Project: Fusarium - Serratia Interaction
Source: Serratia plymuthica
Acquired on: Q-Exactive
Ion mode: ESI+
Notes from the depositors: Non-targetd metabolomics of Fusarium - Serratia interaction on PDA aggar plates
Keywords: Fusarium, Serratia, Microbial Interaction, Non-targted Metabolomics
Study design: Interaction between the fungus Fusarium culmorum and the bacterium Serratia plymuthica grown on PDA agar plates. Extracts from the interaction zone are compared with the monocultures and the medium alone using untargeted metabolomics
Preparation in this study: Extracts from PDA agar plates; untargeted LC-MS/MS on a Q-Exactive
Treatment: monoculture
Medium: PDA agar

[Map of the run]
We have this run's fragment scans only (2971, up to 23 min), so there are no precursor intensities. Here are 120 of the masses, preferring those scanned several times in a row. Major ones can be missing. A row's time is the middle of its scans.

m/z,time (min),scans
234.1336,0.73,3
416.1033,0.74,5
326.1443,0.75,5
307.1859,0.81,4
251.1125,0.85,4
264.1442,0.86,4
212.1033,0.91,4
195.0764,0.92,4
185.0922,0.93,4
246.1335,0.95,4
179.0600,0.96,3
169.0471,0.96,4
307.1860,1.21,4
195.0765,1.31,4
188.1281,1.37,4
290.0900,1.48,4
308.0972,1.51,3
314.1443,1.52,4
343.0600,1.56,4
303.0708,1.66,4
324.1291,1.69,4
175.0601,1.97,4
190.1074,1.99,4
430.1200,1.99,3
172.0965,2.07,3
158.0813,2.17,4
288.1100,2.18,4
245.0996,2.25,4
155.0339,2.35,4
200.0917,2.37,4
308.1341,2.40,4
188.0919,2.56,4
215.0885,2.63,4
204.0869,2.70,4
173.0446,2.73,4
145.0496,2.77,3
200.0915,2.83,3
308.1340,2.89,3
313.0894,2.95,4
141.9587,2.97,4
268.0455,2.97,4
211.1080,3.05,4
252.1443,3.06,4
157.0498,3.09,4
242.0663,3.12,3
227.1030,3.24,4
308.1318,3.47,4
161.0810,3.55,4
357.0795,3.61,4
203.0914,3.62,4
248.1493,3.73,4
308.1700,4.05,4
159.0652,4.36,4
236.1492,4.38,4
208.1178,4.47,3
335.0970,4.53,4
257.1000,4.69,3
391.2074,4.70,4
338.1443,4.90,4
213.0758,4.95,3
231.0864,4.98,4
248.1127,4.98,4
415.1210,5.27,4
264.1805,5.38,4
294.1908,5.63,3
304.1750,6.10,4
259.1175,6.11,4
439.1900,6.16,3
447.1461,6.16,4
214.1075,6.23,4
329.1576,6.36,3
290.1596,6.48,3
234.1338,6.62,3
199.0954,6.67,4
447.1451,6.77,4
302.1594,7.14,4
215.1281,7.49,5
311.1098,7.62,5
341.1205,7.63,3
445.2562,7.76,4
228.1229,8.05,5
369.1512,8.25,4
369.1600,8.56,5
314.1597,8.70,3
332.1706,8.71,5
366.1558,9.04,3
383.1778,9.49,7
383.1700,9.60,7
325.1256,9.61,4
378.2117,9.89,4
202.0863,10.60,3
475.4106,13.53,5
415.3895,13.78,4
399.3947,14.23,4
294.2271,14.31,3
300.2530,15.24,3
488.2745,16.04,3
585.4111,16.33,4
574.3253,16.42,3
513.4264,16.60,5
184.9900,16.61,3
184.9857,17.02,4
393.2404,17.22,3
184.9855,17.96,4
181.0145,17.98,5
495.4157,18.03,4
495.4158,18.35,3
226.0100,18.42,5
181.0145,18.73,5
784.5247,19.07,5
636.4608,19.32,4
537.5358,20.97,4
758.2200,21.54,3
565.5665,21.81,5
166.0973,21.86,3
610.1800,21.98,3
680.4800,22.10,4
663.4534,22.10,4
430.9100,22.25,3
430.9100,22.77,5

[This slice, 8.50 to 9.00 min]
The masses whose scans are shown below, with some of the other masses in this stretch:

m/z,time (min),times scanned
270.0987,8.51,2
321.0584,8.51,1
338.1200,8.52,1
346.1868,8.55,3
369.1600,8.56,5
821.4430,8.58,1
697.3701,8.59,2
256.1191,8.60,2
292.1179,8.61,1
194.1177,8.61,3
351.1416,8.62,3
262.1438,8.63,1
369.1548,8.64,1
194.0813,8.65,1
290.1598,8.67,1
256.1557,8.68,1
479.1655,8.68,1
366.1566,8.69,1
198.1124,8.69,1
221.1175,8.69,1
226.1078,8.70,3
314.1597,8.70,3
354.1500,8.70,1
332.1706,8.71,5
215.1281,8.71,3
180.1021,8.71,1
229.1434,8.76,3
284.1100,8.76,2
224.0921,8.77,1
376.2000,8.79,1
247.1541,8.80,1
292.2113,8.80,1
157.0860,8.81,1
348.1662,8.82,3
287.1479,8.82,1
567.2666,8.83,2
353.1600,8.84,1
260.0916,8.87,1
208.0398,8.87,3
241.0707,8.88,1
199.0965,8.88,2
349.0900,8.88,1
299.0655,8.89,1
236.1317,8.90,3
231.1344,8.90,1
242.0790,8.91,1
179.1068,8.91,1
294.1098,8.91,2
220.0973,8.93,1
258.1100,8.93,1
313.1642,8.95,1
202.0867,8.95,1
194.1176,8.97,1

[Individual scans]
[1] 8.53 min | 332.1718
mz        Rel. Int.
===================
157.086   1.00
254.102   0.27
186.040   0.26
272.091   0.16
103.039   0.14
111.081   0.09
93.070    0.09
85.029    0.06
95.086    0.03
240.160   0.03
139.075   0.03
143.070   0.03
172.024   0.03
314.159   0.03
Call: C15H26NO7+; most likely C15H25NO7 as [M+H]+. No structure assigned.
Peak formulas, by exact mass: 254.102 C12H16NO5+; 186.040 C7H8NO5+ loss of C8H18O2; 157.086 C8H13O3+ loss of C7H13NO4; 111.081 C7H11O+; 103.039 C4H7O3+; 93.070 C7H9+; 85.029 C4H5O2+

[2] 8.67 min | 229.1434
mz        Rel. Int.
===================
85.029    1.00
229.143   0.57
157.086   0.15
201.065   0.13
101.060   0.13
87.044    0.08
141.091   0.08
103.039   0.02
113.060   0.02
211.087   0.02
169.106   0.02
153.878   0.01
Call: Composition C12H21O4+; not identified further. A better scan would help confirm this.
Peak formulas, by exact mass: 229.143 C12H21O4+ precursor; 157.086 C8H13O3+ loss of C4H8O; 141.091 C8H13O2+ loss of C4H8O2; 101.060 C5H9O2+ loss of C7H12O2; 87.044 C4H7O2+ loss of C8H14O2; 85.029 C4H5O2+ loss of C8H16O2

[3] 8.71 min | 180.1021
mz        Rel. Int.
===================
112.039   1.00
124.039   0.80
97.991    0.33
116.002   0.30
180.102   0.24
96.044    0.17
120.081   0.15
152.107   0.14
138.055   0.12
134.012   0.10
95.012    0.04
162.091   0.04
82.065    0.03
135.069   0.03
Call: Composition C10H14NO2+; not identified further. Possibly formed in the source.
Peak formulas, by exact mass: 180.102 C10H14NO2+ precursor; 152.107 C9H14NO+ loss of CO; 138.055 C7H8NO2+ loss of C3H6; 124.039 C6H6NO2+ loss of C4H8; 120.081 C8H10N+ loss of C2H4O2; 112.039 C5H6NO2+ loss of C5H8; 96.044 C5H6NO+ loss of C5H8O

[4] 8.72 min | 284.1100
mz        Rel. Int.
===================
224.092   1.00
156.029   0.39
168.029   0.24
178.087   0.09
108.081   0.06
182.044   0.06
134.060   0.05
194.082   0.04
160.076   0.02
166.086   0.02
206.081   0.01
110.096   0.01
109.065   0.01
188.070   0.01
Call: Low-mass fragments fit 108.081 C7H10N+. Candidate ion formulas, none certain: C11H19NNaO6+ 0.15. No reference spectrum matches.

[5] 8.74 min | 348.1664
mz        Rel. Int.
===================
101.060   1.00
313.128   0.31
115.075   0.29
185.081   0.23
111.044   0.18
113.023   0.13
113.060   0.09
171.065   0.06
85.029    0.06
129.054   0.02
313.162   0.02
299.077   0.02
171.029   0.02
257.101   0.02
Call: C15H26NO8+; most likely C15H22O8 as [M+NH4]+. No structure assigned.
Peak formulas, by exact mass: 313.128 C15H21O7+ loss of H2O + NH3; 185.081 C9H13O4+ loss of C6H13NO4; 171.065 C8H11O4+ loss of C7H15NO4; 115.075 C6H11O2+; 113.060 C6H9O2+; 113.023 C5H5O3+; 111.044 C6H7O2+; 101.060 C5H9O2+; 85.029 C4H5O2+

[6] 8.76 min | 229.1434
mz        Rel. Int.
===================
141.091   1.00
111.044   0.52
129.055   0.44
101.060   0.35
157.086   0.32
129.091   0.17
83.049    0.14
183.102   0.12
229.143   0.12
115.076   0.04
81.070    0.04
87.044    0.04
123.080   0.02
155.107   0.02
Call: Composition C12H21O4+; not identified further.
Peak formulas, by exact mass: 229.143 C12H21O4+ precursor; 183.102 C10H15O3+ loss of C2H6O; 157.086 C8H13O3+ loss of C4H8O; 141.091 C8H13O2+ loss of C4H8O2; 129.091 C7H13O2+ loss of C5H8O2; 129.055 C6H9O3+ loss of C6H12O; 115.076 C6H11O2+ loss of C6H10O2; 111.044 C6H7O2+ loss of C6H14O2; 101.060 C5H9O2+ loss of C7H12O2; 83.049 C5H7O+ loss of C7H14O3; 81.070 C6H9+ loss of C6H12O4

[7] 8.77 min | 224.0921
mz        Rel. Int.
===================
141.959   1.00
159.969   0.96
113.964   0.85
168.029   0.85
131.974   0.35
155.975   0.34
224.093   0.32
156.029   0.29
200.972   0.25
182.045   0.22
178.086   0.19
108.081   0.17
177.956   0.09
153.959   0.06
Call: Losses from the precursor: C3H6 to 182.045, CH2O2 to 178.086, C4H8 to 168.029, C5H8 to 156.029. Low-mass fragments fit 108.081 C7H10N+. No confident formula. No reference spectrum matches.

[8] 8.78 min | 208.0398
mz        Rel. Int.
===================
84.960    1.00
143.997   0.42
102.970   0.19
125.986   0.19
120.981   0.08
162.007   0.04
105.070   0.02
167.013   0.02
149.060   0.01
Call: Reads as calcium adduct ion (CaC7H10N3O2+).

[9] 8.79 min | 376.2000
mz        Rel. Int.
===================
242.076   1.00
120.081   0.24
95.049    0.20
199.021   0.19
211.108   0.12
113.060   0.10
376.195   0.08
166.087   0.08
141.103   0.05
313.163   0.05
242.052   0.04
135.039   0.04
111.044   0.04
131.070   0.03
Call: Low-mass fragments fit 120.081 C8H10N+, 113.060 C6H9O2+, 95.049 C6H7O+. Possible markers: 120.081 (phenylalanine immonium). No confident formula. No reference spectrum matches.

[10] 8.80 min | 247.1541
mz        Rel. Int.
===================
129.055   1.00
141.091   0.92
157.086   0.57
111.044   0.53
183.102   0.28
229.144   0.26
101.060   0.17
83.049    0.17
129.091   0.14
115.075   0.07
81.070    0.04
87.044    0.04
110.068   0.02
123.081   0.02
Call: C12H23O5+; most likely C12H22O5 as [M+H]+. No structure assigned.
Peak formulas, by exact mass: 229.144 C12H21O4+ loss of H2O; 183.102 C10H15O3+; 157.086 C8H13O3+ loss of C4H10O2; 141.091 C8H13O2+ loss of C4H10O3; 129.091 C7H13O2+ loss of C5H10O3; 129.055 C6H9O3+ loss of C6H14O2; 115.075 C6H11O2+ loss of C6H12O3; 111.044 C6H7O2+; 101.060 C5H9O2+ loss of C7H14O3; 83.049 C5H7O+ loss of C7H16O4

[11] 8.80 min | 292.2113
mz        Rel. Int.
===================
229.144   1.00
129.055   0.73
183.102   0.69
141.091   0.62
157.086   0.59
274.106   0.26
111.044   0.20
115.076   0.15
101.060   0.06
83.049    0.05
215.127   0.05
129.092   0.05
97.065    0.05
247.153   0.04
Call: Best ion formula, uncertain: C14H30NO5+.
Peak formulas, by exact mass: 247.153 C12H23O5+ loss of C2H7N; 229.144 C12H21O4+; 215.127 C11H19O4+; 157.086 C8H13O3+; 141.091 C8H13O2+; 129.092 C7H13O2+ loss of C7H17NO3; 129.055 C6H9O3+; 115.076 C6H11O2+ loss of C8H19NO3; 111.044 C6H7O2+; 101.060 C5H9O2+ loss of C9H21NO3; 97.065 C6H9O+; 83.049 C5H7O+

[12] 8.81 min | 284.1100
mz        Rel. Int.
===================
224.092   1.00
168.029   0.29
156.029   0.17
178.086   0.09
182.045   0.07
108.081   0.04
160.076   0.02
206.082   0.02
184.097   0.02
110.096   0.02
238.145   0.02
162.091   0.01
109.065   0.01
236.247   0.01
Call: Candidate ion formulas, none certain: C11H19NNaO6+ 0.12. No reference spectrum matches.

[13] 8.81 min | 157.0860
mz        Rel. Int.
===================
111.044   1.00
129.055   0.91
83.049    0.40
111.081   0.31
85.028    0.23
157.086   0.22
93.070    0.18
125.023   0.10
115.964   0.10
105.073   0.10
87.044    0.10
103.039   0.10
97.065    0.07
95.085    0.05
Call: Composition C8H13O3+; not identified further.
Peak formulas, by exact mass: 157.086 C8H13O3+ precursor; 129.055 C6H9O3+ loss of C2H4; 111.081 C7H11O+ loss of CH2O2; 111.044 C6H7O2+ loss of C2H6O; 103.039 C4H7O3+ loss of C4H6; 97.065 C6H9O+ loss of C2H4O2; 95.085 C7H11+ loss of CH2O3; 93.070 C7H9+ loss of CH2O2 + H2O; 87.044 C4H7O2+ loss of C4H6O; 85.028 C4H5O2+ loss of C4H8O; 83.049 C5H7O+ loss of C3H6O2

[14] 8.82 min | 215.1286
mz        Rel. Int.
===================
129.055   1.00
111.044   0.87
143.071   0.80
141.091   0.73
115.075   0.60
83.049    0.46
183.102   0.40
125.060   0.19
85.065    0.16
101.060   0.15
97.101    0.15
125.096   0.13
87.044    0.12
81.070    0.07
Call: Composition C11H19O4+; not identified further.
Peak formulas, by exact mass: 183.102 C10H15O3+ loss of CH4O; 143.071 C7H11O3+ loss of C4H8O; 141.091 C8H13O2+ loss of C3H6O2; 129.055 C6H9O3+ loss of C5H10O; 125.096 C8H13O+ loss of C3H6O3; 125.060 C7H9O2+ loss of C4H10O2; 115.075 C6H11O2+ loss of C5H8O2; 111.044 C6H7O2+ loss of C5H12O2; 101.060 C5H9O2+ loss of C6H10O2; 97.101 C7H13+ loss of C4H6O4; 87.044 C4H7O2+ loss of C7H12O2; 85.065 C5H9O+ loss of C6H10O3; 83.049 C5H7O+ loss of C6H12O3; 81.070 C6H9+ loss of C5H10O4

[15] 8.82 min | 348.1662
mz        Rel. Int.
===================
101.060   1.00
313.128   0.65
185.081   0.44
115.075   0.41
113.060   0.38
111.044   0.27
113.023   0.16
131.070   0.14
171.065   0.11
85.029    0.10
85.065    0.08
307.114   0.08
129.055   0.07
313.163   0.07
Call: C15H26NO8+; most likely C15H22O8 as [M+NH4]+. No structure assigned.
Peak formulas, by exact mass: 313.128 C15H21O7+ loss of H2O + NH3; 185.081 C9H13O4+ loss of C6H13NO4; 171.065 C8H11O4+ loss of C7H15NO4; 131.070 C6H11O3+; 129.055 C6H9O3+; 115.075 C6H11O2+; 113.060 C6H9O2+; 113.023 C5H5O3+; 111.044 C6H7O2+; 101.060 C5H9O2+; 85.065 C5H9O+; 85.029 C4H5O2+

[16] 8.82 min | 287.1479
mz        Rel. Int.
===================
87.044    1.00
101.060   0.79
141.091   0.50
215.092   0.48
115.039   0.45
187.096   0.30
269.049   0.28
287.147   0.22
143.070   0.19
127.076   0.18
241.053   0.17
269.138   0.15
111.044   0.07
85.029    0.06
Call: Losses from the precursor: H2O to 269.138, C6H10O4 to 141.091. Candidate ion formulas, none certain: C14H23O6+ 0.86. If right, neutral C14H22O6, [M+H]+. If C14H23O6+: assigned ions: 269.138 C14H21O5+, 215.092 C10H15O5+, 187.096 C9H15O4+, 143.070 C7H11O3+, 141.091 C8H13O2+, 127.076 C7H11O2+, 115.039 C5H7O3+, 111.044 C6H7O2+, 101.060 C5H9O2+, 87.044 C4H7O2+, 85.029 C4H5O2+. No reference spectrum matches.

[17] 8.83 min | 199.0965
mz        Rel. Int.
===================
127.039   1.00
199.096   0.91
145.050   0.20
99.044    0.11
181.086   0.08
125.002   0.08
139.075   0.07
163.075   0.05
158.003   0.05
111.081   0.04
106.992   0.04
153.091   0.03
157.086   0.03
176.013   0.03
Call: C10H15O4+; most likely C10H14O4 as [M+H]+. No structure assigned.
Peak formulas, by exact mass: 199.096 C10H15O4+ precursor; 181.086 C10H13O3+ loss of H2O; 163.075 C10H11O2+ loss of 2 H2O; 145.050 C6H9O4+ loss of C4H6; 139.075 C8H11O2+ loss of C2H4O2; 127.039 C6H7O3+ loss of C4H8O; 111.081 C7H11O+ loss of C3H4O3; 99.044 C5H7O2+ loss of C5H8O2

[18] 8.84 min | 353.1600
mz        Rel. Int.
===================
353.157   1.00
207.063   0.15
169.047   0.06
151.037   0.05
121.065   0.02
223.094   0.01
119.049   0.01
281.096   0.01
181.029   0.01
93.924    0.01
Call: Best ion formula, uncertain: C16H26NaO7+.
Peak formulas, by exact mass: 353.157 C16H26NaO7+ precursor; 223.094 C10H16NaO4+ loss of C6H10O3; 207.063 C9H12NaO4+ loss of C7H14O3; 169.047 C6H10NaO4+ loss of C10H16O3; 151.037 C6H8NaO3+; 121.065 C8H9O+; 119.049 C8H7O+

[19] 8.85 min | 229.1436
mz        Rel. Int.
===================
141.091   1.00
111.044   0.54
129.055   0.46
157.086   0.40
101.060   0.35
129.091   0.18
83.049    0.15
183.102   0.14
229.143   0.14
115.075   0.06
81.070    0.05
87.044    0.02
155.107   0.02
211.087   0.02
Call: Comes out with scan 10, and the two masses fit one molecule, C12H22O5, as [M+H]+ there and [M+H-H2O]+ here. So this ion is probably C12H21O4+.
Peak formulas, by exact mass: 229.143 C12H21O4+ precursor; 183.102 C10H15O3+ loss of C2H6O; 157.086 C8H13O3+ loss of C4H8O; 141.091 C8H13O2+ loss of C4H8O2; 129.091 C7H13O2+ loss of C5H8O2; 129.055 C6H9O3+ loss of C6H12O; 115.075 C6H11O2+ loss of C6H10O2; 111.044 C6H7O2+ loss of C6H14O2; 101.060 C5H9O2+ loss of C7H12O2; 83.049 C5H7O+ loss of C7H14O3; 81.070 C6H9+ loss of C6H12O4

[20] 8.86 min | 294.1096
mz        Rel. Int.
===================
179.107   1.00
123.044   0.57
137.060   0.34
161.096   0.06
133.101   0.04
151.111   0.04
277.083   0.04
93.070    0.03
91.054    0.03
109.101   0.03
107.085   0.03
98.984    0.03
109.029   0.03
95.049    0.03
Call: Candidate ion formulas, none certain: C11H21NO6P+ 0.65; C13H16N3O5+ 0.12. If right, neutral C11H20NO6P, [M+H]+. If C11H21NO6P+: fragments: 161.096 C11H13O+, 137.060 C8H9O2+, 133.101 C10H13+, 123.044 C7H7O2+. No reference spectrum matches.

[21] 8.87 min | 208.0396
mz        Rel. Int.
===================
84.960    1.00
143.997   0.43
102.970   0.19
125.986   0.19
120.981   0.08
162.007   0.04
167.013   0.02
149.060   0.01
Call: Reads as calcium adduct ion (CaC7H10N3O2+).

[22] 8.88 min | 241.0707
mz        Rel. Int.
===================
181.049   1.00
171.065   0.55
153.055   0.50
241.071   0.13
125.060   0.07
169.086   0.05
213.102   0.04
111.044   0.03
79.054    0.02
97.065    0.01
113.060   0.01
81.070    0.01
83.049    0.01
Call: C11H13O6+; most likely C11H12O6 as [M+H]+. No structure assigned.
Peak formulas, by exact mass: 241.071 C11H13O6+ precursor; 181.049 C9H9O4+ loss of C2H4O2; 171.065 C8H11O4+ loss of C3H2O2; 169.086 C9H13O3+ loss of C2O3; 153.055 C8H9O3+ loss of C3H4O3; 125.060 C7H9O2+ loss of C4H4O4

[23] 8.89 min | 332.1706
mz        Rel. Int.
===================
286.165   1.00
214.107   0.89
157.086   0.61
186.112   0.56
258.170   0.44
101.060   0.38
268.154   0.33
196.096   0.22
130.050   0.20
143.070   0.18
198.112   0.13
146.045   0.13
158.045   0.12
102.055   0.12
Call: Composition C15H26NO7+; not identified further.
Peak formulas, by exact mass: 286.165 C14H24NO5+ loss of CH2O2; 268.154 C14H22NO4+ loss of CH2O2 + H2O; 258.170 C13H24NO4+ loss of C2H2O3; 214.107 C10H16NO4+ loss of C5H10O3; 198.112 C10H16NO3+ loss of C5H10O4; 196.096 C10H14NO3+ loss of C5H12O4; 186.112 C9H16NO3+ loss of C6H10O4; 158.045 C6H8NO4+ loss of C9H18O3; 157.086 C8H13O3+ loss of C7H13NO4; 146.045 C5H8NO4+ loss of C10H18O3; 143.070 C7H11O3+ loss of C8H15NO4; 130.050 C5H8NO3+; 102.055 C4H8NO2+; 101.060 C5H9O2+

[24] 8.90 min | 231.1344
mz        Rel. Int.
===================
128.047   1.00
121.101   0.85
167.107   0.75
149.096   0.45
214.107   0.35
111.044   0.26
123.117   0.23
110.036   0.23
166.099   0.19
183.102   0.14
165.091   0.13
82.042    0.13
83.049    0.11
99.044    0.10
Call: C10H19N2O4+; most likely C10H15NO4 as [M+NH4]+. No structure assigned.
Peak formulas, by exact mass: 214.107 C10H16NO4+ loss of NH3; 123.117 C9H15+ loss of CH4N2O4; 121.101 C9H13+ loss of CH6N2O4; 111.044 C6H7O2+ loss of C4H12N2O2; 110.036 C6H6O2+•; 99.044 C5H7O2+ loss of C5H12N2O2; 83.049 C5H7O+ loss of C5H12N2O3

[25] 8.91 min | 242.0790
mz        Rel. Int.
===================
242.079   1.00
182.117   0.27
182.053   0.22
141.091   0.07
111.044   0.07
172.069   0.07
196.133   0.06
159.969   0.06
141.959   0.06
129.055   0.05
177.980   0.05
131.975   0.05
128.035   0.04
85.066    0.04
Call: Composition C12H13NNaO3+; not identified further. Another ion of the same compound would help confirm this.

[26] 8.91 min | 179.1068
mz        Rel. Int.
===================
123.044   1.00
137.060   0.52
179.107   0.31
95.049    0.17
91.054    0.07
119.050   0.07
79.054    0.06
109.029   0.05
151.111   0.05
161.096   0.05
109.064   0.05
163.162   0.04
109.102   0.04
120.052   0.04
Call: Composition C11H15O2+; not identified further.
Peak formulas, by exact mass: 179.107 C11H15O2+ precursor; 161.096 C11H13O+ loss of H2O; 151.111 C10H15O+ loss of CO; 137.060 C8H9O2+ loss of C3H6; 123.044 C7H7O2+ loss of C4H8; 119.050 C8H7O+ loss of C3H8O; 109.102 C8H13+ loss of C3H2O2; 109.064 C7H9O+ loss of C4H6O; 109.029 C6H5O2+ loss of C5H10; 95.049 C6H7O+ loss of C5H8O; 91.054 C7H7+ loss of C4H8O2; 79.054 C6H7+ loss of C5H8O2

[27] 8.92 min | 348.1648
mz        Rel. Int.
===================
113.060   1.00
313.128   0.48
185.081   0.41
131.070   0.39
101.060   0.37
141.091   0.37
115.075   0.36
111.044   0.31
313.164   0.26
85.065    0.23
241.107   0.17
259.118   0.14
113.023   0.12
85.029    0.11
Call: C15H26NO8+; most likely C15H22O8 as [M+NH4]+. No structure assigned.
Peak formulas, by exact mass: 313.128 C15H21O7+ loss of H2O + NH3; 259.118 C12H19O6+ loss of C3H7NO2; 241.107 C12H17O5+ loss of C3H9NO3; 185.081 C9H13O4+ loss of C6H13NO4; 141.091 C8H13O2+; 131.070 C6H11O3+; 115.075 C6H11O2+; 113.060 C6H9O2+; 113.023 C5H5O3+; 111.044 C6H7O2+; 101.060 C5H9O2+; 85.065 C5H9O+; 85.029 C4H5O2+

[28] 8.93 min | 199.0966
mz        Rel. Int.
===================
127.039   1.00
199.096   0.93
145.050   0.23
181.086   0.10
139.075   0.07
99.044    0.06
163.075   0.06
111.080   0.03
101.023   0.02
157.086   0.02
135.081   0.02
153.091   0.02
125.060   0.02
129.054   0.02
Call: C10H15O4+; most likely C10H14O4 as [M+H]+. No structure assigned.
Peak formulas, by exact mass: 199.096 C10H15O4+ precursor; 181.086 C10H13O3+ loss of H2O; 163.075 C10H11O2+ loss of 2 H2O; 145.050 C6H9O4+ loss of C4H6; 139.075 C8H11O2+ loss of C2H4O2; 127.039 C6H7O3+ loss of C4H8O; 99.044 C5H7O2+ loss of C5H8O2

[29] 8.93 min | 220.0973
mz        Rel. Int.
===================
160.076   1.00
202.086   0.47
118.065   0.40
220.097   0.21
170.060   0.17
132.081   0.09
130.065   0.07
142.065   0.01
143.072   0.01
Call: Composition C12H14NO3+; not identified further.
Peak formulas, by exact mass: 220.097 C12H14NO3+ precursor; 202.086 C12H12NO2+ loss of H2O; 170.060 C11H8NO+; 160.076 C10H10NO+ loss of C2H4O2; 132.081 C9H10N+ loss of C3H4O3; 130.065 C9H8N+ loss of C3H6O3; 118.065 C8H8N+ loss of C4H6O3

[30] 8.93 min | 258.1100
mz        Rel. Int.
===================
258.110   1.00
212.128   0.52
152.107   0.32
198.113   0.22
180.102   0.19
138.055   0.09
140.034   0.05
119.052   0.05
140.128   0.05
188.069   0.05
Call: C13H17NNaO3+; most likely C13H17NO3 as [M+Na]+. No structure assigned. Another ion of the same compound would help confirm this.
Peak formulas, by exact mass: 258.110 C13H17NNaO3+ precursor; 198.113 C10H16NO3+ loss of C3HNa; 188.069 C9H11NNaO2+ loss of C4H6O; 180.102 C10H14NO2+ loss of C3H3NaO; 152.107 C9H14NO+ loss of C4H3NaO2; 140.034 C6H6NO3+ loss of C7H11Na; 138.055 C7H8NO2+ loss of C6H9NaO

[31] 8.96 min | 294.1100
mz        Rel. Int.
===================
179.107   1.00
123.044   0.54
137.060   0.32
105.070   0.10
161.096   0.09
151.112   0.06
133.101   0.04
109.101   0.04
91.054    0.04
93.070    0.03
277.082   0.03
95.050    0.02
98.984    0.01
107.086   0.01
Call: Candidate ion formulas, none certain: C11H21NO6P+ 0.71; C16H17NNaO3+ 0.13. If right, neutral C11H20NO6P, [M+H]+. If C11H21NO6P+: peaks explained: 161.096 C11H13O+, 151.112 C10H15O+, 137.060 C8H9O2+, 133.101 C10H13+, 123.044 C7H7O2+, 105.070 C8H9+. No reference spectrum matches.

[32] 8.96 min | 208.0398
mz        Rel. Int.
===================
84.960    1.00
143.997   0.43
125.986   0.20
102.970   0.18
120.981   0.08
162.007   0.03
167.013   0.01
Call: Reads as calcium adduct ion (CaC7H10N3O2+).

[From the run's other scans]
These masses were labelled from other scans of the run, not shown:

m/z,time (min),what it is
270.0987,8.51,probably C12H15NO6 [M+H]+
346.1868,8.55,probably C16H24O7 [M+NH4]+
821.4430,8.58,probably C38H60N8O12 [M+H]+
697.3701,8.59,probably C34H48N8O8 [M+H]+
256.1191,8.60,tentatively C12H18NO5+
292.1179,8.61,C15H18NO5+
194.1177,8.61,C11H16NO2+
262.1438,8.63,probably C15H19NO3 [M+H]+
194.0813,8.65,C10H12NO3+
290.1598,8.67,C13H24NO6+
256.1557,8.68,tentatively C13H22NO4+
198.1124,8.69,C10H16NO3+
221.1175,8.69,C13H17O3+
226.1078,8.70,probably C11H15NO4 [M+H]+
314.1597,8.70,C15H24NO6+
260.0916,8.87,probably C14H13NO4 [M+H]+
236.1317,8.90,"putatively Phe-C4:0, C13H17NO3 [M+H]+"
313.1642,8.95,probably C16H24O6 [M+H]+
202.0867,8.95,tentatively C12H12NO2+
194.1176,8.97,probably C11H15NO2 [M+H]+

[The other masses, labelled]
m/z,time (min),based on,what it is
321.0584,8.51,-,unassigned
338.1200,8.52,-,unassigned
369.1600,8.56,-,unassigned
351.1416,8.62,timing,probably [M+Na]+ of the molecule that gives 346.1868 (C16H24O7)
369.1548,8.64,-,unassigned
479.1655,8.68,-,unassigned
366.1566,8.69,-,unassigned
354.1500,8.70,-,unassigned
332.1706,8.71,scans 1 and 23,probably C15H25NO7 [M+H]+
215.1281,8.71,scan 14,C11H19O4+
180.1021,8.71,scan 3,C10H14NO2+
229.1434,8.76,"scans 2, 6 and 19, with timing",probably [M+H-H2O]+ of the molecule that gives 247.1541 (C12H22O5)
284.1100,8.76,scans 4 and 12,unassigned
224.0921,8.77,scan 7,unassigned
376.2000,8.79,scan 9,unassigned
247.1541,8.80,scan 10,probably C12H22O5 [M+H]+
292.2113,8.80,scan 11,tentatively C14H30NO5+
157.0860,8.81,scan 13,C8H13O3+
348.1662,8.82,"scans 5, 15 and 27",probably C15H22O8 [M+NH4]+
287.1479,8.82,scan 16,unassigned
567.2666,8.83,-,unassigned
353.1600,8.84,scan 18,tentatively C16H26NaO7+
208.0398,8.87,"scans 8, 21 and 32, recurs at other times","probably a calcium adduct ion (perhaps background, or a peak's tail)"
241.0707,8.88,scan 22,probably C11H12O6 [M+H]+
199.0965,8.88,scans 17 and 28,probably C10H14O4 [M+H]+
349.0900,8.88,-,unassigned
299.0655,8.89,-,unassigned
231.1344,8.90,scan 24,probably C10H15NO4 [M+NH4]+
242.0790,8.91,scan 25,probably C12H13NNaO3+
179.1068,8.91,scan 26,C11H15O2+
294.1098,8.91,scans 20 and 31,unassigned
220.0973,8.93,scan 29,C12H14NO3+
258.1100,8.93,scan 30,probably C13H17NO3 [M+Na]+

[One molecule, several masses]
- At 8.55 min, 2 masses probably come from one molecule, C16H24O7: 346.1868 [M+NH4]+ and 351.1416 [M+Na]+.
- At 8.80 min, 2 masses probably come from one molecule, C12H22O5: 247.1541 [M+H]+ and 229.1434 [M+H-H2O]+.